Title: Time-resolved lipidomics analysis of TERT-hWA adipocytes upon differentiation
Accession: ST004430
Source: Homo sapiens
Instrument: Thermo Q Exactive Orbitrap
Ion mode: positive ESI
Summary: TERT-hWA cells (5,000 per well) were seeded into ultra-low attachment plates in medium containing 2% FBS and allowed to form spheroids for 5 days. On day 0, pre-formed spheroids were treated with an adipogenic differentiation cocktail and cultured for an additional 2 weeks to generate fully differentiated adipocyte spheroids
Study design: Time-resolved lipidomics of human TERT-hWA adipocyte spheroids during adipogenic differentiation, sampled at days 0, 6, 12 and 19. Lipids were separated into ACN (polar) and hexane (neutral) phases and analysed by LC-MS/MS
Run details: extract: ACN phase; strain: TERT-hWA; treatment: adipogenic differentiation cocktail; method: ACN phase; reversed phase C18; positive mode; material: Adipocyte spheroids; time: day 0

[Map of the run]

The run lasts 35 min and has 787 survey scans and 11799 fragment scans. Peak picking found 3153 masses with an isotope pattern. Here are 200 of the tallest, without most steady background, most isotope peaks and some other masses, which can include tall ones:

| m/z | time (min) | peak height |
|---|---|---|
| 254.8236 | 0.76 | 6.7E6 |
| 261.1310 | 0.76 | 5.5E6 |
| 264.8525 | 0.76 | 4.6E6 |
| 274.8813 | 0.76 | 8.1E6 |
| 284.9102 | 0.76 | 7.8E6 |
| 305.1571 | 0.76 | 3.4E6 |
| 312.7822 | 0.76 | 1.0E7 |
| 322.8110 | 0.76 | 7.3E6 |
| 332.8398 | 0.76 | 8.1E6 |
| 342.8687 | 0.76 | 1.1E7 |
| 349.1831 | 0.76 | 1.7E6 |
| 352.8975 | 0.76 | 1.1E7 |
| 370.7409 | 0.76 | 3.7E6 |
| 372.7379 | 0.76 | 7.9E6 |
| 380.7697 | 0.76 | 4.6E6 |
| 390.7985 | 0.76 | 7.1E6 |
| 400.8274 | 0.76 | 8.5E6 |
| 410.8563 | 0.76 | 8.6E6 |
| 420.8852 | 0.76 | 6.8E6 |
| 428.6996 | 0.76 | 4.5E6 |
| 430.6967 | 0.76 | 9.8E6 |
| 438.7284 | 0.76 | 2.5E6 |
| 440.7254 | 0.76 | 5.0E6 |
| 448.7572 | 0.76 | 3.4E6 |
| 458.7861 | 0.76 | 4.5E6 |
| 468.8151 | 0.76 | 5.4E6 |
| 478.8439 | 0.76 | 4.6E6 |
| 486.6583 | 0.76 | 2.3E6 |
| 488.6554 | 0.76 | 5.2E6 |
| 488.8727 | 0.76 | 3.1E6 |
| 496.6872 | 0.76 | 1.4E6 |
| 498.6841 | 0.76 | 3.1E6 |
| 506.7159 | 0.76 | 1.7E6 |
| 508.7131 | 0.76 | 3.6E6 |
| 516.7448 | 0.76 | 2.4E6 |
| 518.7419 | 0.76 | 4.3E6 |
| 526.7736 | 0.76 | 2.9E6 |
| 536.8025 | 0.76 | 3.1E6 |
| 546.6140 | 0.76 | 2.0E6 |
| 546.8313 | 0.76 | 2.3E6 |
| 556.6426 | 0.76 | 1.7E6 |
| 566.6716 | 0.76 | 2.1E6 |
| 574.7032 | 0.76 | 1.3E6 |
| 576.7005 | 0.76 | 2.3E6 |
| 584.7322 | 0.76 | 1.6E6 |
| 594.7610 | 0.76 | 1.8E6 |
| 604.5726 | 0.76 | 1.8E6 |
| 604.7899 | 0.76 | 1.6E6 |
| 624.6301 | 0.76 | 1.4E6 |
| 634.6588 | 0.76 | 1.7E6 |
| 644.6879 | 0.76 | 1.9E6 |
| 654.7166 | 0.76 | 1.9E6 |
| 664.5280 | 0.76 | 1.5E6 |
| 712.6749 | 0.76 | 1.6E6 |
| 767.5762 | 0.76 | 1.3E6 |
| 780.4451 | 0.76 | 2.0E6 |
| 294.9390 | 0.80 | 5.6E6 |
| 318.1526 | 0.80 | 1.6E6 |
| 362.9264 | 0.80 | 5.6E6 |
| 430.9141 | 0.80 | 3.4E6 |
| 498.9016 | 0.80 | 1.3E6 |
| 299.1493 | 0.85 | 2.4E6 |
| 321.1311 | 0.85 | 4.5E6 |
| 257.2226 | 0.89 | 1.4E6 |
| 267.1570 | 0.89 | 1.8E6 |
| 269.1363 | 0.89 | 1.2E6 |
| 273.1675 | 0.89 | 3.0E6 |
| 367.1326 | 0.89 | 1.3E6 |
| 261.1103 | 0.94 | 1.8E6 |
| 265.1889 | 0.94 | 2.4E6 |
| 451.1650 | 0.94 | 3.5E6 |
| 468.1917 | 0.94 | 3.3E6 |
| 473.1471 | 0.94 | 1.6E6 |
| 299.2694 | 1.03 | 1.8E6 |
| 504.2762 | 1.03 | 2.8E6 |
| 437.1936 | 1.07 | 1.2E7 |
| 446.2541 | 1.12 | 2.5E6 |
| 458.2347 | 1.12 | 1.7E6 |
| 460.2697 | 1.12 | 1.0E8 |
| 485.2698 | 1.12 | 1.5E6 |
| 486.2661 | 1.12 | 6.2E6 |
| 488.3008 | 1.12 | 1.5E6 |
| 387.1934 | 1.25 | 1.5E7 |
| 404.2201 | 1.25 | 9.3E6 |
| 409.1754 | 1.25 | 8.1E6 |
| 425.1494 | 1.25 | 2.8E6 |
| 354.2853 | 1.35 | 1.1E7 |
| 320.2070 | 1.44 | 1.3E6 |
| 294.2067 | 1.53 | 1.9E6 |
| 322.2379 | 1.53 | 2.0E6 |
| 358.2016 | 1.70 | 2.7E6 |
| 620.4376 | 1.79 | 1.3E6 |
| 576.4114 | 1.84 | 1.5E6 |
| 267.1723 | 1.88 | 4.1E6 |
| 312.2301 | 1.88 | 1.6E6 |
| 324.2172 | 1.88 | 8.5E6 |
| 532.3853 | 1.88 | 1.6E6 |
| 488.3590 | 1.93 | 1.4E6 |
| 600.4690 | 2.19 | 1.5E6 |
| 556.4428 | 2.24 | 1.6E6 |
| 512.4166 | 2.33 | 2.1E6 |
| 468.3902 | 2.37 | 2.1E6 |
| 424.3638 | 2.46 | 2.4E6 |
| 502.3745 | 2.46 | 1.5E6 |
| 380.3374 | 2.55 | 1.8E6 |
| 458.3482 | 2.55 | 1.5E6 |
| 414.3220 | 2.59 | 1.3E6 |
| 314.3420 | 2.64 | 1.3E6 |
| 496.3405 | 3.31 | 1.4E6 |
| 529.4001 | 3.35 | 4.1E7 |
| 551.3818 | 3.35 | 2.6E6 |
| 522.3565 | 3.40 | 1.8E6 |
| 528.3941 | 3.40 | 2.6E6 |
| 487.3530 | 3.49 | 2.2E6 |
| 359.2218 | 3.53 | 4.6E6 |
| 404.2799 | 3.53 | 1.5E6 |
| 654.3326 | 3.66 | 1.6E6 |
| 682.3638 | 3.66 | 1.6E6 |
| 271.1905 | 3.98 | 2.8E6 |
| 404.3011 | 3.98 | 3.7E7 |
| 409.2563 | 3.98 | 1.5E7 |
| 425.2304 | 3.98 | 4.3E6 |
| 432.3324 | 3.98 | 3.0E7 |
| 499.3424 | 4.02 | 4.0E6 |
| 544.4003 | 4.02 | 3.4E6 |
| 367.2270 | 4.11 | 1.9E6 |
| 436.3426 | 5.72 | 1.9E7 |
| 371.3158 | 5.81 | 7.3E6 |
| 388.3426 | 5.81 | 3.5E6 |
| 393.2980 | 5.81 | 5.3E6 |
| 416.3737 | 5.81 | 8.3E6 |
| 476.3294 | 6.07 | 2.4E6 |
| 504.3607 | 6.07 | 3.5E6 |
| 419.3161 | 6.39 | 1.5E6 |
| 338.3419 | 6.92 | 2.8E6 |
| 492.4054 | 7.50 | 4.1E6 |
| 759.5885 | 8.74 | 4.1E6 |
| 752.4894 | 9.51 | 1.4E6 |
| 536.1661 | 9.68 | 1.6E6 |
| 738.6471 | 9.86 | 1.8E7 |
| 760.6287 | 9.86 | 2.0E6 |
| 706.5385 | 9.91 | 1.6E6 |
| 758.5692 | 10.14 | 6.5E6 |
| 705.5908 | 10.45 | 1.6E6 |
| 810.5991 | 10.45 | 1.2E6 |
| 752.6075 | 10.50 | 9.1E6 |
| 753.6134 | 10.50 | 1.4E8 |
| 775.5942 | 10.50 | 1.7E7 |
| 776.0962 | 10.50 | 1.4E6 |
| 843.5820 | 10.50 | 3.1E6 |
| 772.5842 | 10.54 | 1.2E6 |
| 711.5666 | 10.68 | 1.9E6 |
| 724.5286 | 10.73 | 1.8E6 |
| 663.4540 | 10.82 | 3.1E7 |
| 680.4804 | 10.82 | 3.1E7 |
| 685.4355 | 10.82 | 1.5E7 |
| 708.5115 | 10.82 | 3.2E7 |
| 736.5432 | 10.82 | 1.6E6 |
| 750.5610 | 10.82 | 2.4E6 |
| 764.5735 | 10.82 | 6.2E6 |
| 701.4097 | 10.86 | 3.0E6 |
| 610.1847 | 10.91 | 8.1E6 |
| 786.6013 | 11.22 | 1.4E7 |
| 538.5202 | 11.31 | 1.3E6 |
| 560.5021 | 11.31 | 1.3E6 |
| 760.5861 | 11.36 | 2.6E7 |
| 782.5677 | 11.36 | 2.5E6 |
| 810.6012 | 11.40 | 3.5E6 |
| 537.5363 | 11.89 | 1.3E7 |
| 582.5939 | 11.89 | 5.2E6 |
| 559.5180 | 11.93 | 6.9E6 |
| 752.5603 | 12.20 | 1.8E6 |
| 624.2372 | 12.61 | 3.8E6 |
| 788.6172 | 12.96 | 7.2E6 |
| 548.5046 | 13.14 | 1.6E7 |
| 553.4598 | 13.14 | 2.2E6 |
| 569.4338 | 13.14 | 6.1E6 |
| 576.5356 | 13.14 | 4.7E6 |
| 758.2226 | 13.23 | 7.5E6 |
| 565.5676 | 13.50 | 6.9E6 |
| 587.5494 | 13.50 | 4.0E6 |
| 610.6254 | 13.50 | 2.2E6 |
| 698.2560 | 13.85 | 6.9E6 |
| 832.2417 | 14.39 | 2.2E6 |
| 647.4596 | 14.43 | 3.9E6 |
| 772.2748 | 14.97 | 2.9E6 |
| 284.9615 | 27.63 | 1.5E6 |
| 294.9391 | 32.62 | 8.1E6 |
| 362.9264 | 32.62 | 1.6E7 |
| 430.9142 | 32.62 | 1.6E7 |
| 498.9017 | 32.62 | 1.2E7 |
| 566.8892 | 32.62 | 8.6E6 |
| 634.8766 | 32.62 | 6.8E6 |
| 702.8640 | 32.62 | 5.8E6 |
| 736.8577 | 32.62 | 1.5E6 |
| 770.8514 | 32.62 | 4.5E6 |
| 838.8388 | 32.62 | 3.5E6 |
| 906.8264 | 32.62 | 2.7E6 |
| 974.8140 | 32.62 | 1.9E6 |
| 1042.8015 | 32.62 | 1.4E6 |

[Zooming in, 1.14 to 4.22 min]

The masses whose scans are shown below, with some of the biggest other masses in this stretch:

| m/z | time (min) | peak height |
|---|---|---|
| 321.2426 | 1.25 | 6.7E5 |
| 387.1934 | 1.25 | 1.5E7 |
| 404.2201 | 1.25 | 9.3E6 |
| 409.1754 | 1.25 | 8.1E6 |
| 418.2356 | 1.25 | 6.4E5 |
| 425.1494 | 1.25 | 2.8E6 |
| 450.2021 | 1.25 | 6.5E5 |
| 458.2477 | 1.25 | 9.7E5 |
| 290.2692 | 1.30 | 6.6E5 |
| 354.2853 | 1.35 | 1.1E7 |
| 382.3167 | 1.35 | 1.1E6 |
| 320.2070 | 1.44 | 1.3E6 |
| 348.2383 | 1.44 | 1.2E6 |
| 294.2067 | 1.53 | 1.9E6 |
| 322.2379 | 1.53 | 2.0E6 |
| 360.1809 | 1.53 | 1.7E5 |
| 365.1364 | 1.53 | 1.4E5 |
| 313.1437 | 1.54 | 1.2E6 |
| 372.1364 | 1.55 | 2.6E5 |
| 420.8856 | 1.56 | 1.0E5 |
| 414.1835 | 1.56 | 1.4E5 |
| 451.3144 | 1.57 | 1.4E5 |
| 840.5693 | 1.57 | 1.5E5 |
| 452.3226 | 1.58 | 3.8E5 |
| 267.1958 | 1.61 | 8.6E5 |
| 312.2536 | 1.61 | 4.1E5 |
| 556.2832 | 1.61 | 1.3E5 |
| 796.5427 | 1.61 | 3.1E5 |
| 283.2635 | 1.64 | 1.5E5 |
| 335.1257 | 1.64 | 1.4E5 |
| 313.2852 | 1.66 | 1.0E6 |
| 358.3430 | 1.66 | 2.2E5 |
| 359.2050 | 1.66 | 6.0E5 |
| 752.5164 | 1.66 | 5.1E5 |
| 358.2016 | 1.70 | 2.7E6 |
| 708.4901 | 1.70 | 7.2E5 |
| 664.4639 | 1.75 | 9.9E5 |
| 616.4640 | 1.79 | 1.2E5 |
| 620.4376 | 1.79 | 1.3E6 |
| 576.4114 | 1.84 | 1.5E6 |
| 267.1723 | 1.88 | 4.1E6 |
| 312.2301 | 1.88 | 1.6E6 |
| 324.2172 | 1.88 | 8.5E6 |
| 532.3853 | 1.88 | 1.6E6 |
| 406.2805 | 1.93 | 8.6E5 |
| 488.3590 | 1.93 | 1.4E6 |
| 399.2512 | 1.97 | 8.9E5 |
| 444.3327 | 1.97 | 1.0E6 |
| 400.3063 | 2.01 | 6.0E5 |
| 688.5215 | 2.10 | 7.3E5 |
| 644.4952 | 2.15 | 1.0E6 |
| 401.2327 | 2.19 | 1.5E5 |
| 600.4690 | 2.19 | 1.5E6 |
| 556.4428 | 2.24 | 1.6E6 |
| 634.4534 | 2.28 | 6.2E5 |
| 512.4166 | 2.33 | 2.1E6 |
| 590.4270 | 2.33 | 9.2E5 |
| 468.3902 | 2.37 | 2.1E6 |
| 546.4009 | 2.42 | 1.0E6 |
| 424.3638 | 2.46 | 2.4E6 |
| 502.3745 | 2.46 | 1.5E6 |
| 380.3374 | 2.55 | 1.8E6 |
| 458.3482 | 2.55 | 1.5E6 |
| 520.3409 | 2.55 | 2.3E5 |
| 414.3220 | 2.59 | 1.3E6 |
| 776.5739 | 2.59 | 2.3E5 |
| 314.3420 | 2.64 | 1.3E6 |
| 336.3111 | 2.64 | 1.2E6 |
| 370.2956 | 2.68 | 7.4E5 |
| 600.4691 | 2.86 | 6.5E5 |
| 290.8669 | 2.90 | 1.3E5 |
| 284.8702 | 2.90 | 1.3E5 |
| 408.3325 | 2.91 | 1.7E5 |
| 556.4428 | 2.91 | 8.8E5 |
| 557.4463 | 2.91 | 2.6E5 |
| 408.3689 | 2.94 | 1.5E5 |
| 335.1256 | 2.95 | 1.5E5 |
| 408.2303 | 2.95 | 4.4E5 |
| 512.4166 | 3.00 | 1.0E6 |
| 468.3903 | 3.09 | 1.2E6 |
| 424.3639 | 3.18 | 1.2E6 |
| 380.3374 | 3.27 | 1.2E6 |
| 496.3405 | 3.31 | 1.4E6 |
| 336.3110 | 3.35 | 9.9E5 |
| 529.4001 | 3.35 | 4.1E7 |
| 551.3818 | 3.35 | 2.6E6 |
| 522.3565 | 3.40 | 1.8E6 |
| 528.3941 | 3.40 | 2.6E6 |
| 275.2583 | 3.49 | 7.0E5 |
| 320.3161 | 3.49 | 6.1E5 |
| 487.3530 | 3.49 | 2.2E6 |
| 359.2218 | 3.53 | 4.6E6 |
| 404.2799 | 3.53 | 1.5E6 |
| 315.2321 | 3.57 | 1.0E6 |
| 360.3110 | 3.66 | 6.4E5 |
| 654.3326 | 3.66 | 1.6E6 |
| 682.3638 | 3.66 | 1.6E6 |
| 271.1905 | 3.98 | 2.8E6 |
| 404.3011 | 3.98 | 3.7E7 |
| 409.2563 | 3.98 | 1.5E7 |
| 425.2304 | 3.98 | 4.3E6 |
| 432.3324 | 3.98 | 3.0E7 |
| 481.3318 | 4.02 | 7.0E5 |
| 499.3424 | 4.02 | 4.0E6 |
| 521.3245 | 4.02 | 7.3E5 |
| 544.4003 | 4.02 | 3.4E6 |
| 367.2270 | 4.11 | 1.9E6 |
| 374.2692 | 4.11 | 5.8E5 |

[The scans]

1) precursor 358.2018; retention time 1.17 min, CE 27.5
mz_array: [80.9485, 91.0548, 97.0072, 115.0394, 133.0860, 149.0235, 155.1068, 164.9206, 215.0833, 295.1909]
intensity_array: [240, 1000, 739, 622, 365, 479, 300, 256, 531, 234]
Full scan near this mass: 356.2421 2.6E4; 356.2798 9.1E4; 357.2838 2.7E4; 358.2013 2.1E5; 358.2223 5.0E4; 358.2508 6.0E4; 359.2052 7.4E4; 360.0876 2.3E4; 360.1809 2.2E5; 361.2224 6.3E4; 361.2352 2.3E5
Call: Best ion formula, uncertain: C21H28NO4+. Confidence 0.79.
Peaks: 155.1068: C9H15O2+; 149.0235: C8H5O3+; 115.0394: C5H7O3+; 91.0548: C7H7+

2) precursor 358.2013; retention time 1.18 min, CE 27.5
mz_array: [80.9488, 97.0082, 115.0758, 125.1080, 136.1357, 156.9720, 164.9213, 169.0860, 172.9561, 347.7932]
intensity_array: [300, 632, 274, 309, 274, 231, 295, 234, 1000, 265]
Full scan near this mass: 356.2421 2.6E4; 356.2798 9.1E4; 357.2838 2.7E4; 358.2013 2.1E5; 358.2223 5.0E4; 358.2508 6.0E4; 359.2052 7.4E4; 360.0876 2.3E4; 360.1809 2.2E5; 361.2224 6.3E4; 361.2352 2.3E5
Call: Best ion formula, uncertain: C21H28NO4+. A better scan would help confirm this. Much of the strong signal is not assigned to this ion.

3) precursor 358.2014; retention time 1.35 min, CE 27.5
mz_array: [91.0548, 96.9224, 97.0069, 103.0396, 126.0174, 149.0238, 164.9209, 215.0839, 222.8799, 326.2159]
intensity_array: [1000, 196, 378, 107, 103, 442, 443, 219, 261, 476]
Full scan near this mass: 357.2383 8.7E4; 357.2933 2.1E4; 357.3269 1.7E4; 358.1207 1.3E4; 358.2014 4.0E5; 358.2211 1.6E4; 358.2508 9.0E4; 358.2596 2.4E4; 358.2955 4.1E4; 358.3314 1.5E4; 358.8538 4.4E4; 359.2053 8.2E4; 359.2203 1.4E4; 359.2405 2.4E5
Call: Best ion formula, uncertain: C21H28NO4+. A better scan would help confirm this. Much of the strong signal is not assigned to this ion.

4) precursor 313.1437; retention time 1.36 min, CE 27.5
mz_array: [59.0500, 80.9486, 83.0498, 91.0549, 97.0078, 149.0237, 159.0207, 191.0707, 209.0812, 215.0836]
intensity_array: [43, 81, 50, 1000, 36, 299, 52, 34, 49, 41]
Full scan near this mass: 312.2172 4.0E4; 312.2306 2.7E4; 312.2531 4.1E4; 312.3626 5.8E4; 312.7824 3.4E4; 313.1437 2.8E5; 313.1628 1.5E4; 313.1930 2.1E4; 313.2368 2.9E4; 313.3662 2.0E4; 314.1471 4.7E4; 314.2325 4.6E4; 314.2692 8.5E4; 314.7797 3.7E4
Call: [M+H]+ of C19H20O4; probably Benzyl butyl phthalate, CCCCOC(=O)c1ccccc1C(=O)OCc1ccccc1 or a near isomer. Confidence 0.82. Likely class: Benzene and substituted derivatives.
Peaks: 209.0812: C11H13O4+; 149.0237: C8H5O3+; 91.0549: C7H7+; 83.0498: C5H7O+; 59.0500: C3H7O+

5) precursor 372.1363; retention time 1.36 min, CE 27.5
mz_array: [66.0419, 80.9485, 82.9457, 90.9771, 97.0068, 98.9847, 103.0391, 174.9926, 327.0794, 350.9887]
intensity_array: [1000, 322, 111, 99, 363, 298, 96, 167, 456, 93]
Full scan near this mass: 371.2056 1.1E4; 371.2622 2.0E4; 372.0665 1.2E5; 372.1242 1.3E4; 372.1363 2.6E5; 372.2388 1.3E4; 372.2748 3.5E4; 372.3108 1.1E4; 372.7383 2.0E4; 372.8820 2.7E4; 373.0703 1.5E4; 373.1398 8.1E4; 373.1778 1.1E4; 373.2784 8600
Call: Losses from the precursor: C2H7N to 327.0794. Small ions: 103.0391 C4H7O3+.

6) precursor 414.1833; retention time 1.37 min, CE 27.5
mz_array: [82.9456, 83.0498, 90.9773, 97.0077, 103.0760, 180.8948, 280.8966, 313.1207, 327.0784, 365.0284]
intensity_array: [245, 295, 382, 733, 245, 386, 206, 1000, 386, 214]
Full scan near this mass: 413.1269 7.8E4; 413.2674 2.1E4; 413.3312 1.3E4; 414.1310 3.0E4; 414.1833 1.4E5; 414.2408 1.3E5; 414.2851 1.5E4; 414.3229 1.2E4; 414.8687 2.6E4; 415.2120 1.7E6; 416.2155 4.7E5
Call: Small ions: 103.0760 C5H11O2+, 83.0498 C5H7O+. The spectrum may be mixed.

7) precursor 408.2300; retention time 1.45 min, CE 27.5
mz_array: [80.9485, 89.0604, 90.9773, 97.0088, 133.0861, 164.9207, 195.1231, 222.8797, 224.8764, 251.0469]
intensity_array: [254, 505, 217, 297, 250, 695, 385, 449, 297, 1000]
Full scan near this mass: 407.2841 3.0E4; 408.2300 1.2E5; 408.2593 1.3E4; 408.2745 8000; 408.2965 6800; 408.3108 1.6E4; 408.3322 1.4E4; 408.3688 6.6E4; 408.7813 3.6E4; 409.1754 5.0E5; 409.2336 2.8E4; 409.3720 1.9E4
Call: Small ions: 133.0861 C6H13O3+, 89.0604 C4H9O2+. The spectrum may be mixed.

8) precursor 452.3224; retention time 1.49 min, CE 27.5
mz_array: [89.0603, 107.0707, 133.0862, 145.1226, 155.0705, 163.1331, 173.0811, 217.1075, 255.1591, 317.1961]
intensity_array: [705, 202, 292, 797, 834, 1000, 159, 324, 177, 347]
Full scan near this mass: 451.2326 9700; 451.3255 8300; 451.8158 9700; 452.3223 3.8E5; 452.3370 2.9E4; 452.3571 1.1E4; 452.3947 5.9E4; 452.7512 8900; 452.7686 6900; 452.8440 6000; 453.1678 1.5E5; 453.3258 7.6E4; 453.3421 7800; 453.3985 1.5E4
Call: Likely Bis[2-(2-butoxyethoxy)ethyl] hexandioate, CCCCOCCOCCOC(=O)CCCCC(=O)OCCOCCOCCCC (C22H42O8, [M+NH4]+). Confidence 0.72.
Candidates for C22H42O8 [M+NH4]+, with the chance of each: 72% Bis[2-(2-butoxyethoxy)ethyl] hexandioate, CCCCOCCOCCOC(=O)CCCCC(=O)OCCOCCOCCCC; 28% not listed
Peaks: 217.1075: C10H17O5+; 173.0811: C8H13O4+; 163.1331: C8H19O3+; 155.0705: C8H11O3+; 145.1226: C8H17O2+; 133.0862: C6H13O3+; 107.0707: C4H11O3+; 89.0603: C4H9O2+

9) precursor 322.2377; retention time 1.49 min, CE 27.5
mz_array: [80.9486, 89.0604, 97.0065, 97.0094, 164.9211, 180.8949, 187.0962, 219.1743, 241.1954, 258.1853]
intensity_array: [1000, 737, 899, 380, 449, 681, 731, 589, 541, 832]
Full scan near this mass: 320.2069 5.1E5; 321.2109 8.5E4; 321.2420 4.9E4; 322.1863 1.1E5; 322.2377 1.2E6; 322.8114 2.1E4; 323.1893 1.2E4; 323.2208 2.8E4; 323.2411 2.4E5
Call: Best ion formula, uncertain: C19H32NO3+. A better scan would help confirm this. Much of the strong signal is not assigned to this ion.

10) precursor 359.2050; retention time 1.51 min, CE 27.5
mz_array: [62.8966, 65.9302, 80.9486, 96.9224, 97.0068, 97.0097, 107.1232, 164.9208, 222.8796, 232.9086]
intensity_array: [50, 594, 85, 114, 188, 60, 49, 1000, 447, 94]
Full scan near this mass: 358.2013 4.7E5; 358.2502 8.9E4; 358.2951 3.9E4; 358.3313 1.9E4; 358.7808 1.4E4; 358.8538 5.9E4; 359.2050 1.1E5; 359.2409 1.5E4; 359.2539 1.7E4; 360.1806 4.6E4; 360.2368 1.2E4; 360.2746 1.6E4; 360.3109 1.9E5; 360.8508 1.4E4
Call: Best ion formula, uncertain: C21H28NO4+. What was isolated is the M+1 isotope of that ion. The spectrum may be mixed.

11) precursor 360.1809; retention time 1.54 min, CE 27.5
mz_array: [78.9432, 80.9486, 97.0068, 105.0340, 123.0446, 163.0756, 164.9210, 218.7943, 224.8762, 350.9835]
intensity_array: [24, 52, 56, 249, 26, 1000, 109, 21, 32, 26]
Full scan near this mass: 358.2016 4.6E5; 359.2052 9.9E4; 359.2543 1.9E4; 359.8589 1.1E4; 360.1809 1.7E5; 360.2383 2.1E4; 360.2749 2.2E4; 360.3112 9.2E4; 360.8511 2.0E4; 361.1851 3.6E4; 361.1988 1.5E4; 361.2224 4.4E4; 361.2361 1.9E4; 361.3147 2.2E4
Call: [M+NH4]+ of C20H22O5; best candidate, uncertain: Di(propylene glycol) dibenzoate, CC(COCC(C)OC(=O)c1ccccc1)OC(=O)c1ccccc1. Confidence 0.61. Likely class: Benzene and substituted derivatives. The spectrum may be mixed.
Candidates for C20H22O5 [M+NH4]+, with the chance of each: 61% Di(propylene glycol) dibenzoate, CC(COCC(C)OC(=O)c1ccccc1)OC(=O)c1ccccc1; 14% 2-(2-benzoyloxypropoxy)propyl benzoate, CC(COC(=O)c1ccccc1)OCC(C)OC(=O)c1ccccc1; 6% 2-(1-benzoyloxypropan-2-yloxy)propyl benzoate, CC(COC(=O)c1ccccc1)OC(C)COC(=O)c1ccccc1; 4% 3-(3-benzoyloxypropoxy)propyl benzoate, O=C(OCCCOCCCOC(=O)c1ccccc1)c1ccccc1; 15% not listed
Peaks: 163.0756: C10H11O2+; 105.0340: C7H5O+

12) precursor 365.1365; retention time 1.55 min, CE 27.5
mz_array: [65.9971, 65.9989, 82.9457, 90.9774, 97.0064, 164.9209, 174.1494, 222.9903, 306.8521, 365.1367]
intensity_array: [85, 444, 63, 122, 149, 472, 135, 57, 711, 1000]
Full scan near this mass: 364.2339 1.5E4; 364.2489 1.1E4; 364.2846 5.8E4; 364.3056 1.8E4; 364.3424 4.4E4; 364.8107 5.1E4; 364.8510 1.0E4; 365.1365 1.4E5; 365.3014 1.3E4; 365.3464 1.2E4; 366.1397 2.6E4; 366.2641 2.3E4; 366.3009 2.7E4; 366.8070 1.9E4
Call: Elutes with scan 11, and together they fit one molecule, C20H22O5, as [M+NH4]+ there and [M+Na]+ here. So this ion is probably C20H22NaO5+.

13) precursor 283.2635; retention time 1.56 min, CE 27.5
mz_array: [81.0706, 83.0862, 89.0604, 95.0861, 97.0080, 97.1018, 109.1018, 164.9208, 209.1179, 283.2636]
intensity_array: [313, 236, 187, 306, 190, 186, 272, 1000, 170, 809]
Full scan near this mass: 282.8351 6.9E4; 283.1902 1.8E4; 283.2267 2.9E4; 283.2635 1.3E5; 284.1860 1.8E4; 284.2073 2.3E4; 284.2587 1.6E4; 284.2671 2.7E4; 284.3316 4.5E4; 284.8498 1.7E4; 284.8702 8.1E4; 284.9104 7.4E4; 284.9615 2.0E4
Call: C18H35O2+; most likely C18H34O2 as [M+H]+. No structure assigned. Confidence 0.91. The spectrum may be mixed.
Peaks: 283.2636: precursor; 109.1018: C8H13+; 97.1018: C7H13+; 95.0861: C7H11+; 83.0862: C6H11+; 81.0706: C6H9+

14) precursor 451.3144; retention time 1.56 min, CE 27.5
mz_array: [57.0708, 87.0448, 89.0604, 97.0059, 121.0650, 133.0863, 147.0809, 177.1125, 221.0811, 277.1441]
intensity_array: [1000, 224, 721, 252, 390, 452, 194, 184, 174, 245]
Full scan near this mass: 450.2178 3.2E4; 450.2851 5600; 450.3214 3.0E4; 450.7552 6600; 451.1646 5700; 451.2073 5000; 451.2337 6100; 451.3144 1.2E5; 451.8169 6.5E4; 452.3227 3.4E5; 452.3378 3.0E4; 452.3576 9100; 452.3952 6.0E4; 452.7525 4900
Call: Small ions: 133.0863 C6H13O3+, 121.0650 C8H9O+, 89.0604 C4H9O2+.

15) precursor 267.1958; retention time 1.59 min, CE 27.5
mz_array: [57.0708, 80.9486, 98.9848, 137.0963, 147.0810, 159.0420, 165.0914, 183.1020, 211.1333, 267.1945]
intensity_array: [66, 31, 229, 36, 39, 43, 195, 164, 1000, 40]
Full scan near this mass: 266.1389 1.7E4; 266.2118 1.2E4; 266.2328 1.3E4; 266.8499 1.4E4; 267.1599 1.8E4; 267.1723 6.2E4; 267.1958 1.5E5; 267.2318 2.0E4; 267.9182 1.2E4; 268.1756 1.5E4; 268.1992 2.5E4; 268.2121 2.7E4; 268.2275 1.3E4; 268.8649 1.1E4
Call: C16H27O3+; most likely C16H26O3 as [M+H]+. No structure assigned. Confidence 0.86.
Peaks: 267.1945: precursor; 211.1333: C12H19O3+ loss of C4H8; 183.1020: C10H15O3+ loss of C6H12; 165.0914: C10H13O2+; 57.0708: C4H9+

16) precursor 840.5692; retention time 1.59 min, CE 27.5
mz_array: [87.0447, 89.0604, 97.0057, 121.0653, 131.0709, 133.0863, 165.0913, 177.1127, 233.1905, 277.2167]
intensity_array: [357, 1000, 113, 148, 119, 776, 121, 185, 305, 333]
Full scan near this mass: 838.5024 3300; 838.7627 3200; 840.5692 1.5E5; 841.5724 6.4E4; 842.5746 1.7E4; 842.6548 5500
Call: C42H82NO15+; most likely C42H78O15 as [M+NH4]+. No structure assigned. Confidence 0.71.
Peaks: 277.2167: C18H29O2+; 233.1905: C16H25O+; 177.1127: C8H17O4+; 165.0913: C10H13O2+; 133.0863: C6H13O3+; 131.0709: C6H11O3+; 121.0653: C8H9O+; 89.0604: C4H9O2+; 87.0447: C4H7O2+

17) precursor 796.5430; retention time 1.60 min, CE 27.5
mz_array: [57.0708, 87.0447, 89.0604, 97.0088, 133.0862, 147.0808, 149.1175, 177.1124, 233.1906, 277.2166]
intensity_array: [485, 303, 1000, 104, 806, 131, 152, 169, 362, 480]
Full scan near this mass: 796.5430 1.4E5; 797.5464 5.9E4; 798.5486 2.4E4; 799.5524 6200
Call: C40H78NO14+; most likely C40H74O14 as [M+NH4]+. No structure assigned. Confidence 0.95. Likely class: Benzene and substituted derivatives.
Candidates for C40H74O14 [M+NH4]+, with the chance of each: 48% Triton X-100.13, CC(C)(C)CC(C)(C)c1ccc(OCCOCCOCCOCCOCCOCCOCCOCCOCCOCCOCCOCCOCCO)cc1; 15% CCCCCCCCc1ccc(OCCOCCOCCOCCOCCOCCOCCOCCOCCOCCOCCOCCOCCO)cc1; 37% not listed
Peaks: 277.2166: C18H29O2+; 233.1906: C16H25O+; 177.1124: C8H17O4+; 149.1175: C7H17O3+; 147.0808: C10H11O+; 133.0862: C6H13O3+; 89.0604: C4H9O2+; 87.0447: C4H7O2+; 57.0708: C4H9+

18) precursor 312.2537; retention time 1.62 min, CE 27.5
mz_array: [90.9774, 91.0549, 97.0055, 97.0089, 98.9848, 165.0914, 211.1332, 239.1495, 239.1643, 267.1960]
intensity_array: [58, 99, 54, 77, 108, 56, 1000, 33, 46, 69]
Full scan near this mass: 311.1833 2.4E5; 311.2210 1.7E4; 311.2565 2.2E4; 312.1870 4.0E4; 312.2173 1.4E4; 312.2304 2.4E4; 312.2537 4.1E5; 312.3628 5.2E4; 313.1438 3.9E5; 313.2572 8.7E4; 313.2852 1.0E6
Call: C18H34NO3+; most likely C18H30O3 as [M+NH4]+. No structure assigned. Confidence 0.71.
Peaks: 267.1960: C16H27O3+ loss of C2H7N; 239.1643: C14H23O3+ loss of C4H11N; 211.1332: C12H19O3+; 165.0914: C10H13O2+; 91.0549: C7H7+

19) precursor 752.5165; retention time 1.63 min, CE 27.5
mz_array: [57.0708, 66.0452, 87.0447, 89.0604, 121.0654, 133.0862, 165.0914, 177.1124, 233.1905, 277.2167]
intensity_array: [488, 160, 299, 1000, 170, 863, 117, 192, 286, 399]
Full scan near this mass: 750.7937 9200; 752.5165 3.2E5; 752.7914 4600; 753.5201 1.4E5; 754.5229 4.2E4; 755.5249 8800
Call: Likely CC(C)(C)CC(C)(C)c1ccc(OCCOCCOCCOCCOCCOCCOCCOCCOCCOCCOCCOCCO)cc1 (C38H70O13, [M+NH4]+). Confidence 0.73. Likely class: Benzene and substituted derivatives.
Candidates for C38H70O13 [M+NH4]+, with the chance of each: 73% CC(C)(C)CC(C)(C)c1ccc(OCCOCCOCCOCCOCCOCCOCCOCCOCCOCCOCCOCCO)cc1; 4% CCCCCCCCc1ccc(OCCOCCOCCOCCOCCOCCOCCOCCOCCOCCOCCOCCO)cc1; 23% not listed
Peaks: 277.2167: C18H29O2+; 233.1905: C16H25O+; 177.1124: C8H17O4+; 165.0914: C10H13O2+; 133.0862: C6H13O3+; 121.0654: C8H9O+; 89.0604: C4H9O2+; 87.0447: C4H7O2+; 57.0708: C4H9+

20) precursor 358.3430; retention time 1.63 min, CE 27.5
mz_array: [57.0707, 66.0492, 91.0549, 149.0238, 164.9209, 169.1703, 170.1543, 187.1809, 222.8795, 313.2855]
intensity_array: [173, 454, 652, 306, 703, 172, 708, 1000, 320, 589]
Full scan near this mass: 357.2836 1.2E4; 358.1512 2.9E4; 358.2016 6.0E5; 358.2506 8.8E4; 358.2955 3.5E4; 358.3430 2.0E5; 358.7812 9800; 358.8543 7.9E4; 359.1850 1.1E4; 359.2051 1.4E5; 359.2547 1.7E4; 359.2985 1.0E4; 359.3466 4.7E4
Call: Losses from the precursor: C2H7N to 313.2855. Small ions: 170.1543 C10H20NO+, 169.1703 C10H21N2+, 91.0549 C7H7+. The spectrum may be mixed.

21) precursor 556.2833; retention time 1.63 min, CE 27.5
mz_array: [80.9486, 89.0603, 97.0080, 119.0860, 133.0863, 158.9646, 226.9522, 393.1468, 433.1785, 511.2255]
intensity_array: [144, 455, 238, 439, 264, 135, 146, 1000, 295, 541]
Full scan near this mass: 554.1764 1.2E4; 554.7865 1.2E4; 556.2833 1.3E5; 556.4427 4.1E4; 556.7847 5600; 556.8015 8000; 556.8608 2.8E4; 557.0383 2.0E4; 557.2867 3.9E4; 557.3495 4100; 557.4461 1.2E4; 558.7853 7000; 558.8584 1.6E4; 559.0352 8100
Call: Losses from the precursor: C2H7N to 511.2255. Small ions: 133.0863 C6H13O3+, 119.0860 C9H11+, 89.0603 C4H9O2+.

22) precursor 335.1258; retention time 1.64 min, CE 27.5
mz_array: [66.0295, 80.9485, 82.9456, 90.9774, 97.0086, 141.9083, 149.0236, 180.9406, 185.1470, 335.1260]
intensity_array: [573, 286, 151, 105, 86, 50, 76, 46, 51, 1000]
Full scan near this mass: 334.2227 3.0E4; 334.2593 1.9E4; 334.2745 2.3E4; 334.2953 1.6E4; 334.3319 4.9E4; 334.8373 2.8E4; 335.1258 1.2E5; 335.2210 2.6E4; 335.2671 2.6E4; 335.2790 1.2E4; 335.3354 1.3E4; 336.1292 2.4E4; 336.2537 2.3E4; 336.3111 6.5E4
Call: Ion formula C19H20NaO4+; adduct and structure open. Another ion of the same compound would help confirm this.

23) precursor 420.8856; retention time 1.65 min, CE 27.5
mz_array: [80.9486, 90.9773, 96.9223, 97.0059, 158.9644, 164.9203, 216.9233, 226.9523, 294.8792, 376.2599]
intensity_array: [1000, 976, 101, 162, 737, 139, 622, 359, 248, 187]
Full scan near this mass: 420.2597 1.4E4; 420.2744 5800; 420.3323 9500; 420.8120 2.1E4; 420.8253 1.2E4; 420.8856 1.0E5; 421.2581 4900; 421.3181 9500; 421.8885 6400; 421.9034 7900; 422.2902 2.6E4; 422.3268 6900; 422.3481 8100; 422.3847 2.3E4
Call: Reads as inorganic or metal-containing ion. Confidence 0.80.

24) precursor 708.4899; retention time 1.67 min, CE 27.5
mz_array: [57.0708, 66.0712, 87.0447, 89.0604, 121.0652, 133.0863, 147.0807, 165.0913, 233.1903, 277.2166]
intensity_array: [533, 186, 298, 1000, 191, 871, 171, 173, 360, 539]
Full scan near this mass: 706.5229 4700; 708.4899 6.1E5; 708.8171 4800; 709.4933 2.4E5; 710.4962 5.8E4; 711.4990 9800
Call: [M+NH4]+ of C36H66O12; best candidate, uncertain: Octoxynol-11, CC(C)(C)CC(C)(C)c1ccc(OCCOCCOCCOCCOCCOCCOCCOCCOCCOCCOCCO)cc1. Confidence 0.63. Likely class: Benzene and substituted derivatives.
Candidates for C36H66O12 [M+NH4]+, with the chance of each: 63% Octoxynol-11, CC(C)(C)CC(C)(C)c1ccc(OCCOCCOCCOCCOCCOCCOCCOCCOCCOCCOCCO)cc1; 3% CCCCCCCCc1ccc(OCCOCCOCCOCCOCCOCCOCCOCCOCCOCCOCCO)cc1; 34% not listed
Peaks: 277.2166: C18H29O2+; 233.1903: C16H25O+; 165.0913: C10H13O2+; 147.0807: C10H11O+; 133.0863: C6H13O3+; 121.0652: C8H9O+; 89.0604: C4H9O2+; 87.0447: C4H7O2+; 57.0708: C4H9+

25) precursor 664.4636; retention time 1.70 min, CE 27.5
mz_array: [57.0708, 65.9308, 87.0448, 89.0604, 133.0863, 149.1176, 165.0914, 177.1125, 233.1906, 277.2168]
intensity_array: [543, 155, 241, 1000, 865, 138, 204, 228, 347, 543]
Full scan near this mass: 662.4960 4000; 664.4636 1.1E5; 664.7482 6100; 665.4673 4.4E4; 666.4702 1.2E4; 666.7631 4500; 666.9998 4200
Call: C34H66NO11+; most likely C34H62O11 as [M+NH4]+. No structure assigned. Confidence 0.97.
Candidates for C34H62O11 [M+NH4]+, with the chance of each: 48% Oxtoxynol-10, CC(C)(C)CC(C)(C)c1ccc(OCCOCCOCCOCCOCCOCCOCCOCCOCCOCCO)cc1; 10% CCCCCCCCc1ccc(OCCOCCOCCOCCOCCOCCOCCOCCOCCOCCO)cc1; 42% not listed
Peaks: 277.2168: C18H29O2+; 233.1906: C16H25O+; 177.1125: C8H17O4+; 165.0914: C10H13O2+; 149.1176: C7H17O3+; 133.0863: C6H13O3+; 89.0604: C4H9O2+; 87.0448: C4H7O2+; 57.0708: C4H9+

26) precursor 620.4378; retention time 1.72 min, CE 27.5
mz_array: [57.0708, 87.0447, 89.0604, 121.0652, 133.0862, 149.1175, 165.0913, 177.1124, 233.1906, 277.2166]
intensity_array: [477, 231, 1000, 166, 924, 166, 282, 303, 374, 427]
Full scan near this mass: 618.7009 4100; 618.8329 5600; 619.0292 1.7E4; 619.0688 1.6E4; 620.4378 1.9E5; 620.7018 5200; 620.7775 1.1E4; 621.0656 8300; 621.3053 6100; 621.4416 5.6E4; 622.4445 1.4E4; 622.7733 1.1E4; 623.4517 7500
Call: C32H62NO10+; most likely C32H58O10 as [M+NH4]+. No structure assigned. Confidence 0.97.
Candidates for C32H58O10 [M+NH4]+, with the chance of each: 48% Igepal CA, CC(C)(C)CC(C)(C)c1ccc(OCCOCCOCCOCCOCCOCCOCCOCCOCCO)cc1; 10% CCCCCCCCc1ccc(OCCOCCOCCOCCOCCOCCOCCOCCOCCO)cc1; 42% not listed
Peaks: 277.2166: C18H29O2+; 233.1906: C16H25O+; 177.1124: C8H17O4+; 165.0913: C10H13O2+; 149.1175: C7H17O3+; 133.0862: C6H13O3+; 121.0652: C8H9O+; 89.0604: C4H9O2+; 87.0447: C4H7O2+; 57.0708: C4H9+

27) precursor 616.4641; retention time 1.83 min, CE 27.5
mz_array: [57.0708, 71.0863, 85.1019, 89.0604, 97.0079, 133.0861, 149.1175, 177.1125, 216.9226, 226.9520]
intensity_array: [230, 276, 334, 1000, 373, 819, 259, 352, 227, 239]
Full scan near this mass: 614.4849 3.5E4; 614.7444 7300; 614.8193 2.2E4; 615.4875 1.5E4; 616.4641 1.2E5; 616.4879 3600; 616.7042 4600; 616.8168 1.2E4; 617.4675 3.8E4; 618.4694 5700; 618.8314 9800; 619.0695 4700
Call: Tentatively CCCCCCCCCCOCCOCCOCCOCCOCCOCCOCCOCCOCCOCCO or a related isomer (C30H62O11, [M+NH4]+). Confidence 0.66.
Peaks: 177.1125: C8H17O4+; 149.1175: C7H17O3+; 133.0861: C6H13O3+; 89.0604: C4H9O2+; 85.1019: C6H13+; 71.0863: C5H11+; 57.0708: C4H9+

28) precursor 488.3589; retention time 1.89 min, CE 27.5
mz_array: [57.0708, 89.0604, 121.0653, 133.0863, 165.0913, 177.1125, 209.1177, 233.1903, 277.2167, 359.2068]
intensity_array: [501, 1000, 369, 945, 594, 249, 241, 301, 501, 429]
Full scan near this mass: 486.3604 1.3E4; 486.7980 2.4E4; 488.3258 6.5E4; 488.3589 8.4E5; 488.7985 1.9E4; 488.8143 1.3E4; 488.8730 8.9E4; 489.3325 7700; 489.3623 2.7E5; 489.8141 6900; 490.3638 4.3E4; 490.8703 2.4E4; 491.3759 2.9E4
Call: Ion formula C26H50NO7+; adduct and structure open. Confidence 1.00. Likely class: Benzene and substituted derivatives.
Peaks: 359.2068: C18H31O7+; 233.1903: C16H25O+; 209.1177: C12H17O3+; 165.0913: C10H13O2+; 121.0653: C8H9O+; 57.0708: C4H9+

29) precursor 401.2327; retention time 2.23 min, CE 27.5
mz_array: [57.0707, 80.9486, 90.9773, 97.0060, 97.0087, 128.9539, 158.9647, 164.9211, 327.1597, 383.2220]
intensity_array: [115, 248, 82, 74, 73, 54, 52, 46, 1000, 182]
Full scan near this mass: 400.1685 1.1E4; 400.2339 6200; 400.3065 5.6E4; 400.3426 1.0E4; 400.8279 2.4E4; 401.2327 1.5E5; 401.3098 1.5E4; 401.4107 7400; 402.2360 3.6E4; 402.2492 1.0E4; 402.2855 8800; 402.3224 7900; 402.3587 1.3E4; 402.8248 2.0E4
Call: C24H33O5+; most likely C24H32O5 as [M+H]+. No structure assigned. Confidence 0.93.
Peaks: 383.2220: C24H31O4+ loss of H2O; 327.1597: C20H23O4+ loss of C4H10O; 57.0707: C4H9+

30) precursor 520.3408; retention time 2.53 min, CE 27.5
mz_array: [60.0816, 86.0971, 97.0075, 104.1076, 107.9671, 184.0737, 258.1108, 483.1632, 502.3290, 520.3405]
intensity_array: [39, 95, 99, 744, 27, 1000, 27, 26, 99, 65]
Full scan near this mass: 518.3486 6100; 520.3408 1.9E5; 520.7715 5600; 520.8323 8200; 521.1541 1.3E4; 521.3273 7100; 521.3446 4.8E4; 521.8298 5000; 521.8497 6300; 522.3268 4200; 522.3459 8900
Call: LPC 18:2, C26H50NO7P, [M+H]+; lysophosphatidylcholine by its class-specific fragments.
Peaks: 520.3405: precursor; 184.0737: C5H15NO4P+; 104.1076: C5H14NO+; 86.0971: C5H12N+

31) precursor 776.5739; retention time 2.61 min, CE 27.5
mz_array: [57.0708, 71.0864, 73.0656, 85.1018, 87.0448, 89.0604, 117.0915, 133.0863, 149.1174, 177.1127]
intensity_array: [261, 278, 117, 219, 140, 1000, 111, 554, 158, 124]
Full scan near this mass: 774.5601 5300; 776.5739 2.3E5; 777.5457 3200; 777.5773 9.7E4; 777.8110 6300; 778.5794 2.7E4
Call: C38H82NO14+; most likely C38H78O14 as [M+NH4]+. No structure assigned. Confidence 0.90. Likely class: Organooxygen compounds.
Candidates for C38H78O14 [M+NH4]+, with the chance of each: 47% CCCCCCCCCCCCOCCOCCOCCOCCOCCOCCOCCOCCOCCOCCOCCOCCOCCO; 53% not listed
Peaks: 177.1127: C8H17O4+; 149.1174: C7H17O3+; 133.0863: C6H13O3+; 117.0915: C6H13O2+; 89.0604: C4H9O2+; 87.0448: C4H7O2+; 85.1018: C6H13+; 73.0656: C4H9O+; 71.0864: C5H11+; 57.0708: C4H9+

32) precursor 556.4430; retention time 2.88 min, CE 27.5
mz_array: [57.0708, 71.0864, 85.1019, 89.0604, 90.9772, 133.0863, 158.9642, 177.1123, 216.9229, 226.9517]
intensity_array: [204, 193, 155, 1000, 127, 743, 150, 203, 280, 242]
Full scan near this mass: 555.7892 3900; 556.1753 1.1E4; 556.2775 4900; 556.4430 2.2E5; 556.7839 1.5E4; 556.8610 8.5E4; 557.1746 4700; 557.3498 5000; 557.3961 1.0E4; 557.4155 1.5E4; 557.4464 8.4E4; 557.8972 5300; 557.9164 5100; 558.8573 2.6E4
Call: [M+NH4]+ of C28H58O9; probably Octaethylene glycol monododecyl ether, CCCCCCCCCCCCOCCOCCOCCOCCOCCOCCOCCOCCO or a near isomer. Confidence 0.75. Likely class: Organooxygen compounds.
Peaks: 177.1123: C8H17O4+; 133.0863: C6H13O3+; 89.0604: C4H9O2+; 85.1019: C6H13+; 71.0864: C5H11+; 57.0708: C4H9+

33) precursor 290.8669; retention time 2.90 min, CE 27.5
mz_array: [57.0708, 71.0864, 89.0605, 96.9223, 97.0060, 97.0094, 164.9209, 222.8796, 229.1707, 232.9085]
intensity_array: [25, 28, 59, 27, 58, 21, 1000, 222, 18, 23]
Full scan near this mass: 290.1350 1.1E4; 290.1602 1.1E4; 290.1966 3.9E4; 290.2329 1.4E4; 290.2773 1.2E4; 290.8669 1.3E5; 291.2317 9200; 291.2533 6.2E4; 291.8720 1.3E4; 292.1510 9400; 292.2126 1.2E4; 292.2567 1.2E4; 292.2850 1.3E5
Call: Reads as inorganic or metal-containing ion. Confidence 0.80.

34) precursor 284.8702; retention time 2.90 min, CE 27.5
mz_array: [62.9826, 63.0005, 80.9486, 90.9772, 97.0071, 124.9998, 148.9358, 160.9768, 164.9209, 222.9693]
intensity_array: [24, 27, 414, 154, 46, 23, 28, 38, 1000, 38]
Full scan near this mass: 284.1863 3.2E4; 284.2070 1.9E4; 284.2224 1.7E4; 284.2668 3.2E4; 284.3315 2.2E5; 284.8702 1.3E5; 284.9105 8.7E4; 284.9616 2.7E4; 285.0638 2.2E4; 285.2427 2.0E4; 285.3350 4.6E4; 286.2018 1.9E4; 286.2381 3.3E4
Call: Reads as inorganic or metal-containing ion. Confidence 0.80. The spectrum may be mixed.

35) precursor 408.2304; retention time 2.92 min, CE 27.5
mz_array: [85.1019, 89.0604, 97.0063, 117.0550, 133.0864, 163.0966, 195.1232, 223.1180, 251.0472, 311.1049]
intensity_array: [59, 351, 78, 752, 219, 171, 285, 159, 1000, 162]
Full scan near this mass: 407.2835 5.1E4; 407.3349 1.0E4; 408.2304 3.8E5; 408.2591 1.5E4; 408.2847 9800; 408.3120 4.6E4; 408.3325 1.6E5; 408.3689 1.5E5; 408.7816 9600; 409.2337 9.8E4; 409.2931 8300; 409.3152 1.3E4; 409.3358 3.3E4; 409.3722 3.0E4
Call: Small ions: 163.0966 C7H15O4+, 133.0864 C6H13O3+, 117.0550 C5H9O3+, 89.0604 C4H9O2+. The spectrum may be mixed.

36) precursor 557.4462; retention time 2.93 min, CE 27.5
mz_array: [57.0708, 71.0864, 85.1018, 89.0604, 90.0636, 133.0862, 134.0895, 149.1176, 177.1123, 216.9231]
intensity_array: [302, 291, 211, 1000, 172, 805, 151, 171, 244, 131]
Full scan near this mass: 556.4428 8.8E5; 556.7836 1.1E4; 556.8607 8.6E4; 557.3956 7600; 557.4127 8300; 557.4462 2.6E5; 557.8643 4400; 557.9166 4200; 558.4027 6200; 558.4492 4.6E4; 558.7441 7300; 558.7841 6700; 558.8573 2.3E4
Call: [M+NH4]+ of C28H58O9; probably Octaethylene glycol monododecyl ether, CCCCCCCCCCCCOCCOCCOCCOCCOCCOCCOCCOCCO or a near isomer. What was isolated is the M+1 isotope of that ion. Confidence 0.71.

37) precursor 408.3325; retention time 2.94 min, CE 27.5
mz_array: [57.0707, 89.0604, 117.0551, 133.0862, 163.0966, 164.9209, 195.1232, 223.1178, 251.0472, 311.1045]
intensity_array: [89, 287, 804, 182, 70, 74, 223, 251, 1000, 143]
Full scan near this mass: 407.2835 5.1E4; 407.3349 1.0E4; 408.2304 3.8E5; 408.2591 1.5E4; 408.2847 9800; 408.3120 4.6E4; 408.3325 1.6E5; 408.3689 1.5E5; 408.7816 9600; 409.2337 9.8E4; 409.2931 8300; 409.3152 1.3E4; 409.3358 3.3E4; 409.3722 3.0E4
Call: C21H46NO6+; most likely C21H42O6 as [M+NH4]+. No structure assigned. Confidence 0.81. Likely class: Carboxylic acids and derivatives. The spectrum may be mixed.
Candidates for C21H42O6 [M+NH4]+, with the chance of each: 43% methyl 2-[2-[2-(2-dodecoxyethoxy)ethoxy]ethoxy]acetate, CCCCCCCCCCCCOCCOCCOCCOCC(=O)OC; 57% not listed
Peaks: 223.1178: C9H19O6+; 195.1232: C8H19O5+; 163.0966: C7H15O4+; 117.0551: C5H9O3+; 57.0707: C4H9+

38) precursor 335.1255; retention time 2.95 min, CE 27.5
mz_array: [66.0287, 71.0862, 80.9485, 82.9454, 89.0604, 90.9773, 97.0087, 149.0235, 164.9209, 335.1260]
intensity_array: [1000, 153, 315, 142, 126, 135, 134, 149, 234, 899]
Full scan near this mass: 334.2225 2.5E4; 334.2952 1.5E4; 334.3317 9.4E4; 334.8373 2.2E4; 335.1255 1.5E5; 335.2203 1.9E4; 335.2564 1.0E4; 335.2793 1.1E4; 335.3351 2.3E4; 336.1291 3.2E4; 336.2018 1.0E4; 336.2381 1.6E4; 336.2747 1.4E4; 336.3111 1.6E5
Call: Ion formula C19H20NaO4+; adduct and structure open. Another ion of the same compound would help confirm this. Much of the strong signal is not assigned to this ion.

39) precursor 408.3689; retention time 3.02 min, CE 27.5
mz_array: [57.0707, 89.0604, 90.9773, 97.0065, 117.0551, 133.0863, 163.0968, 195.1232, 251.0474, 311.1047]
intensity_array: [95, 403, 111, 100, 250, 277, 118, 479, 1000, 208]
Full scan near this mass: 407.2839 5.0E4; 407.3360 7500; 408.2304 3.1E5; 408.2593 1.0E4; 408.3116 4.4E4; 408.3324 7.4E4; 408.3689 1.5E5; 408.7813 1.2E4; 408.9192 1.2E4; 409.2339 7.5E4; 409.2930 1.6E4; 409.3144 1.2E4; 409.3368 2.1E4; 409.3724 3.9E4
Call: Best ion formula, uncertain: C22H50NO5+. Confidence 0.64. The spectrum may be mixed.
Candidates for C22H46O5 [M+NH4]+, with the chance of each: 39% 2-[2-[2-(2-tetradecoxyethoxy)ethoxy]ethoxy]ethanol, CCCCCCCCCCCCCCOCCOCCOCCOCCO; 3% CCCCCCCCCCCCC(C)OCCOCCOCCOCCO (in silico); 58% not listed
Peaks: 195.1232: C8H19O5+; 163.0968: C7H15O4+; 117.0551: C5H9O3+; 57.0707: C4H9+

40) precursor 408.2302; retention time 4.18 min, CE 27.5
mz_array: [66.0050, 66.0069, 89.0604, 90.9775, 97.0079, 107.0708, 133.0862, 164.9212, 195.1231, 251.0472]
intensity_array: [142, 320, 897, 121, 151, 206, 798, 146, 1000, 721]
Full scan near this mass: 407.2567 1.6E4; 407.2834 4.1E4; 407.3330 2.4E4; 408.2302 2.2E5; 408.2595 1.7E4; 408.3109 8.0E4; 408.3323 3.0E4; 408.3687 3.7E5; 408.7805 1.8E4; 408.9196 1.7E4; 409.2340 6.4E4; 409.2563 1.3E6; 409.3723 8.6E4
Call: Small ions: 133.0862 C6H13O3+, 107.0708 C4H11O3+, 89.0604 C4H9O2+. The spectrum may be mixed.

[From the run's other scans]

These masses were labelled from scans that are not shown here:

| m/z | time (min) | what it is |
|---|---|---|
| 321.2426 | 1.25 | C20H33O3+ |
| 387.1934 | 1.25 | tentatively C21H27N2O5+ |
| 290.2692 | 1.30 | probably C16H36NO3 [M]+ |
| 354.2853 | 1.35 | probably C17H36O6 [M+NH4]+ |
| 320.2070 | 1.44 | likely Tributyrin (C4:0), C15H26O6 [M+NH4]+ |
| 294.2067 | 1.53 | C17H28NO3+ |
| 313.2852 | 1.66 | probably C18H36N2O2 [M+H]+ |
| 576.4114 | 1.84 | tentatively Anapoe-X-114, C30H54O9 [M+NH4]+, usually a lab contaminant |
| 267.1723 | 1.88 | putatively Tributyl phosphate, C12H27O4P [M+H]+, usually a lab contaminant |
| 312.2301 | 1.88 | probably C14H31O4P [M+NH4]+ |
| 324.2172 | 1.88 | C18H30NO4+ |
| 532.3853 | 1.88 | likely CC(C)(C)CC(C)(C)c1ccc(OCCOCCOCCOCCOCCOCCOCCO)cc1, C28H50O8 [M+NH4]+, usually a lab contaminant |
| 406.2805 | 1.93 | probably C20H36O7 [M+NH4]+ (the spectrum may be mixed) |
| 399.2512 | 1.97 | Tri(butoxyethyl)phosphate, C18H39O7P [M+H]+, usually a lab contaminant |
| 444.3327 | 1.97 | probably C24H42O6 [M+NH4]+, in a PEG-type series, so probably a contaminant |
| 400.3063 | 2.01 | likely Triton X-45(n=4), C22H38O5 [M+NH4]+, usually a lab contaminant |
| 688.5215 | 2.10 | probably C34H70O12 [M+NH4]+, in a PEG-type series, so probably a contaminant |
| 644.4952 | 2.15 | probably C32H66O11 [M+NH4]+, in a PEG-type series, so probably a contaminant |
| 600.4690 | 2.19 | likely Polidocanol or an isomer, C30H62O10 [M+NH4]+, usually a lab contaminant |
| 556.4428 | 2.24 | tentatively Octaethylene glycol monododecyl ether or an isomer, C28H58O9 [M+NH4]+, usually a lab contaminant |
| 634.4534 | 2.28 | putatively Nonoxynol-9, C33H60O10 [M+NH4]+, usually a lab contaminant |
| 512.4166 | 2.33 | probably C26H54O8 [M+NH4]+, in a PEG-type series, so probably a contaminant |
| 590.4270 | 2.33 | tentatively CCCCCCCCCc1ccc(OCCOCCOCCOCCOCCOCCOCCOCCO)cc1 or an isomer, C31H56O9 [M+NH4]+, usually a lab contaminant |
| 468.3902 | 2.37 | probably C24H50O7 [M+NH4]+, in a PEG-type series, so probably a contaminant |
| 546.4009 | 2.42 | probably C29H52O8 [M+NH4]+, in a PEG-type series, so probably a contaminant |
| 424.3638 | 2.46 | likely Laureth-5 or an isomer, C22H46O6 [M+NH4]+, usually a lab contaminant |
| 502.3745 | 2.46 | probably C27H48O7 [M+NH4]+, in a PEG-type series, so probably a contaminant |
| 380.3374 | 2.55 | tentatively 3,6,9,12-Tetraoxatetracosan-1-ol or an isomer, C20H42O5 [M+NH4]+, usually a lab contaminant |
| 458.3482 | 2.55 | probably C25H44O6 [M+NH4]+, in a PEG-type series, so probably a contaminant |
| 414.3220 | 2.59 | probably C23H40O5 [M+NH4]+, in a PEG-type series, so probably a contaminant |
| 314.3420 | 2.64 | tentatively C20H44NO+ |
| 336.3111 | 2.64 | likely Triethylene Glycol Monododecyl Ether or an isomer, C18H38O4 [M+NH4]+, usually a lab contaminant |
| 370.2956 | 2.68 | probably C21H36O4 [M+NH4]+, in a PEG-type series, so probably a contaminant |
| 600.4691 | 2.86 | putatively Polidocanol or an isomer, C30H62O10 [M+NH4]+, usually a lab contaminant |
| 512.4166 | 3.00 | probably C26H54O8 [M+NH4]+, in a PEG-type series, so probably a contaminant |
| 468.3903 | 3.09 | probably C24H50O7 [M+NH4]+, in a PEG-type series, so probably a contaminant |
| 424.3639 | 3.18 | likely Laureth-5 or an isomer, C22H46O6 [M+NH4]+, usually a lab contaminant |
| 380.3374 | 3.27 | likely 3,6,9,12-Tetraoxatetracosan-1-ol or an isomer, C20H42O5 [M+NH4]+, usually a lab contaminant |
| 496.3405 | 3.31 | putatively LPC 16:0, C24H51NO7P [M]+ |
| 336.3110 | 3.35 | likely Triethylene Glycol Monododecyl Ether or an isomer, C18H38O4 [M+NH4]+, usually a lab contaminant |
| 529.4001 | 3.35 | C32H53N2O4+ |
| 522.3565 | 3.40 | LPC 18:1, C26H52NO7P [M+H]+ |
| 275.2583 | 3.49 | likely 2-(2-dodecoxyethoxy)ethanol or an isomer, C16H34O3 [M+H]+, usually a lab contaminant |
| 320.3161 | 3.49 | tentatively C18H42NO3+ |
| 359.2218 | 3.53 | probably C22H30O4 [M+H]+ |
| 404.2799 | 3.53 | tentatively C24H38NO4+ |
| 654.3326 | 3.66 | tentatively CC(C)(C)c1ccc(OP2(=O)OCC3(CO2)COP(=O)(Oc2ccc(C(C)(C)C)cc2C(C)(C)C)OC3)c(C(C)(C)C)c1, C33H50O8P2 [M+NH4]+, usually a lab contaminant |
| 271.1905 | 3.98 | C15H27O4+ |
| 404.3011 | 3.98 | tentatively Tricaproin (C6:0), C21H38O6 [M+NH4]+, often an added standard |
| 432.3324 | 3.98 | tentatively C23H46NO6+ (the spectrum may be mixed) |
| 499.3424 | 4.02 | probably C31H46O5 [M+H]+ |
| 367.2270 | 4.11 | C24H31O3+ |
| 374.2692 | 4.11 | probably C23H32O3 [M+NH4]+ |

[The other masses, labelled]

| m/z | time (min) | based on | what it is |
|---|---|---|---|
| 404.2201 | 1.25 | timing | probably [M+NH4]+ of the molecule that gives 387.1934 (tentatively C21H26N2O5) |
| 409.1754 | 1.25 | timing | probably [M+Na]+ of the molecule that gives 387.1934 (tentatively C21H26N2O5) |
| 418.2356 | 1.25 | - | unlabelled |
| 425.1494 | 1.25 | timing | probably [M+K]+ of the molecule that gives 387.1934 (tentatively C21H26N2O5) |
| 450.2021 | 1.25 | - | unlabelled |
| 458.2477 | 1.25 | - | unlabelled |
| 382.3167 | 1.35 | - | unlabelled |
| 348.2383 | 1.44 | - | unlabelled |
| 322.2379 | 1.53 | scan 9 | tentatively C19H32NO3+ (the spectrum may be mixed) |
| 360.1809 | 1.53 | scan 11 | tentatively Di(propylene glycol) dibenzoate, C20H22O5 [M+NH4]+ (the spectrum may be mixed), usually a lab contaminant |
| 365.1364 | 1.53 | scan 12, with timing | probably [M+Na]+ of the molecule that gives 360.1809 (tentatively Di(propylene glycol) dibenzoate), usually a lab contaminant |
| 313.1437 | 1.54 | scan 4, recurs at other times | likely Benzyl butyl phthalate or an isomer, C19H20O4 [M+H]+, usually a lab contaminant (perhaps background, or a peak's tail) |
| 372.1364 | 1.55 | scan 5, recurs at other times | unlabelled (perhaps background, or a peak's tail) |
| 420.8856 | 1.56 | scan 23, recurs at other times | probably an inorganic or metal-containing ion (perhaps background, or a peak's tail) |
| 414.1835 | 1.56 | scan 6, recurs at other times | unlabelled (perhaps background, or a peak's tail) |
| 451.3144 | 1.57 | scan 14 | unlabelled |
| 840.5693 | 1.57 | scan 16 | probably C42H78O15 [M+NH4]+, in a PEG-type series, so probably a contaminant |
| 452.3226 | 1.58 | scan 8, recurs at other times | likely Bis[2-(2-butoxyethoxy)ethyl] hexandioate, C22H42O8 [M+NH4]+, usually a lab contaminant (perhaps background, or a peak's tail) |
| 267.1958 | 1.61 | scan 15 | probably C16H26O3 [M+H]+ |
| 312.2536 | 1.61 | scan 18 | probably C18H30O3 [M+NH4]+ |
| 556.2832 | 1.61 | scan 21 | unlabelled |
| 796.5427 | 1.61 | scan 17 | probably C40H74O14 [M+NH4]+, in a PEG-type series, so probably a contaminant |
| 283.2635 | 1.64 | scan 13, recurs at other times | probably C18H34O2 [M+H]+ (the spectrum may be mixed) (perhaps background, or a peak's tail) |
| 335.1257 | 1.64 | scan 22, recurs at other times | probably C19H20NaO4+ (perhaps background, or a peak's tail) |
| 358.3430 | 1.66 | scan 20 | unlabelled |
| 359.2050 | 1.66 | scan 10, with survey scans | probably an isotope peak of 358.2016 |
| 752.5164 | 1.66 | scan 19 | likely CC(C)(C)CC(C)(C)c1ccc(OCCOCCOCCOCCOCCOCCOCCOCCOCCOCCOCCOCCO)cc1, C38H70O13 [M+NH4]+, usually a lab contaminant |
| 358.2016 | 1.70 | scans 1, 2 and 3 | tentatively C21H28NO4+ |
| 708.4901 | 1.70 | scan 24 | tentatively Octoxynol-11, C36H66O12 [M+NH4]+, usually a lab contaminant |
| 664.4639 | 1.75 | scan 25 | probably C34H62O11 [M+NH4]+, in a PEG-type series, so probably a contaminant |
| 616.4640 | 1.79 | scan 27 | tentatively CCCCCCCCCCOCCOCCOCCOCCOCCOCCOCCOCCOCCOCCO or an isomer, C30H62O11 [M+NH4]+, usually a lab contaminant |
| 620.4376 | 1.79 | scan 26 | probably C32H58O10 [M+NH4]+, in a PEG-type series, so probably a contaminant |
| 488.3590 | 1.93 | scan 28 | C26H50NO7+, in a PEG-type series, so probably a contaminant |
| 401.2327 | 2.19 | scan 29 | probably C24H32O5 [M+H]+ |
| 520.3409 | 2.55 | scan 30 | LPC 18:2, C26H50NO7P [M+H]+ |
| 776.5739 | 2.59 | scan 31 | probably C38H78O14 [M+NH4]+, in a PEG-type series, so probably a contaminant |
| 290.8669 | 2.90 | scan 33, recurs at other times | probably an inorganic or metal-containing ion (perhaps background, or a peak's tail) |
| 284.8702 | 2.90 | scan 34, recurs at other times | probably an inorganic or metal-containing ion (perhaps background, or a peak's tail) |
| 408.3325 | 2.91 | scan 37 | probably C21H42O6 [M+NH4]+ (the spectrum may be mixed), in a PEG-type series, so probably a contaminant |
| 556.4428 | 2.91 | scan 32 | likely Octaethylene glycol monododecyl ether or an isomer, C28H58O9 [M+NH4]+, usually a lab contaminant |
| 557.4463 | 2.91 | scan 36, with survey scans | probably an isotope peak of 556.4428 |
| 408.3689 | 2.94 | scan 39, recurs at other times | tentatively C22H50NO5+ (the spectrum may be mixed) (perhaps background, or a peak's tail) |
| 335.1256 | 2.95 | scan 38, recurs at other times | probably C19H20NaO4+ (the spectrum may be mixed) (perhaps background, or a peak's tail) |
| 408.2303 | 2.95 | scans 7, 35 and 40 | unlabelled |
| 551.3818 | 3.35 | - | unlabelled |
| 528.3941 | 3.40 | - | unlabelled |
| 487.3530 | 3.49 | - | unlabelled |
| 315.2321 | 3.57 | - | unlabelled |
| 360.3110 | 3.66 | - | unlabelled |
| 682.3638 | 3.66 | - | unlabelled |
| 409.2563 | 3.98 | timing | probably [M+Na]+ of the molecule that gives 404.3011 (tentatively Tricaproin (C6:0)), often an added standard |
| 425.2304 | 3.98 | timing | probably [M+K]+ of the molecule that gives 404.3011 (tentatively Tricaproin (C6:0)), often an added standard |
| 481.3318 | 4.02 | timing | probably [M+H-H2O]+ of the molecule that gives 499.3424 (C31H46O5) |
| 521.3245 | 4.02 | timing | probably [M+Na]+ of the molecule that gives 499.3424 (C31H46O5) |
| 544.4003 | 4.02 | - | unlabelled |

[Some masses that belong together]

- At 1.25 min, 4 masses probably come from one molecule, C21H26N2O5: 387.1934 [M+H]+, 409.1754 [M+Na]+, 404.2201 [M+NH4]+ and 425.1494 [M+K]+.
- At 1.53 min, 2 masses probably come from one molecule, tentatively Di(propylene glycol) dibenzoate (C20H22O5), usually a lab contaminant: 360.1809 [M+NH4]+ and 365.1364 [M+Na]+.
- At 3.98 min, 3 masses probably come from one molecule, tentatively Tricaproin (C6:0) (C21H38O6), often an added standard: 404.3011 [M+NH4]+, 409.2563 [M+Na]+ and 425.2304 [M+K]+.
- At 4.02 min, 3 masses probably come from one molecule, C31H46O5: 499.3424 [M+H]+, 521.3245 [M+Na]+ and 481.3318 [M+H-H2O]+.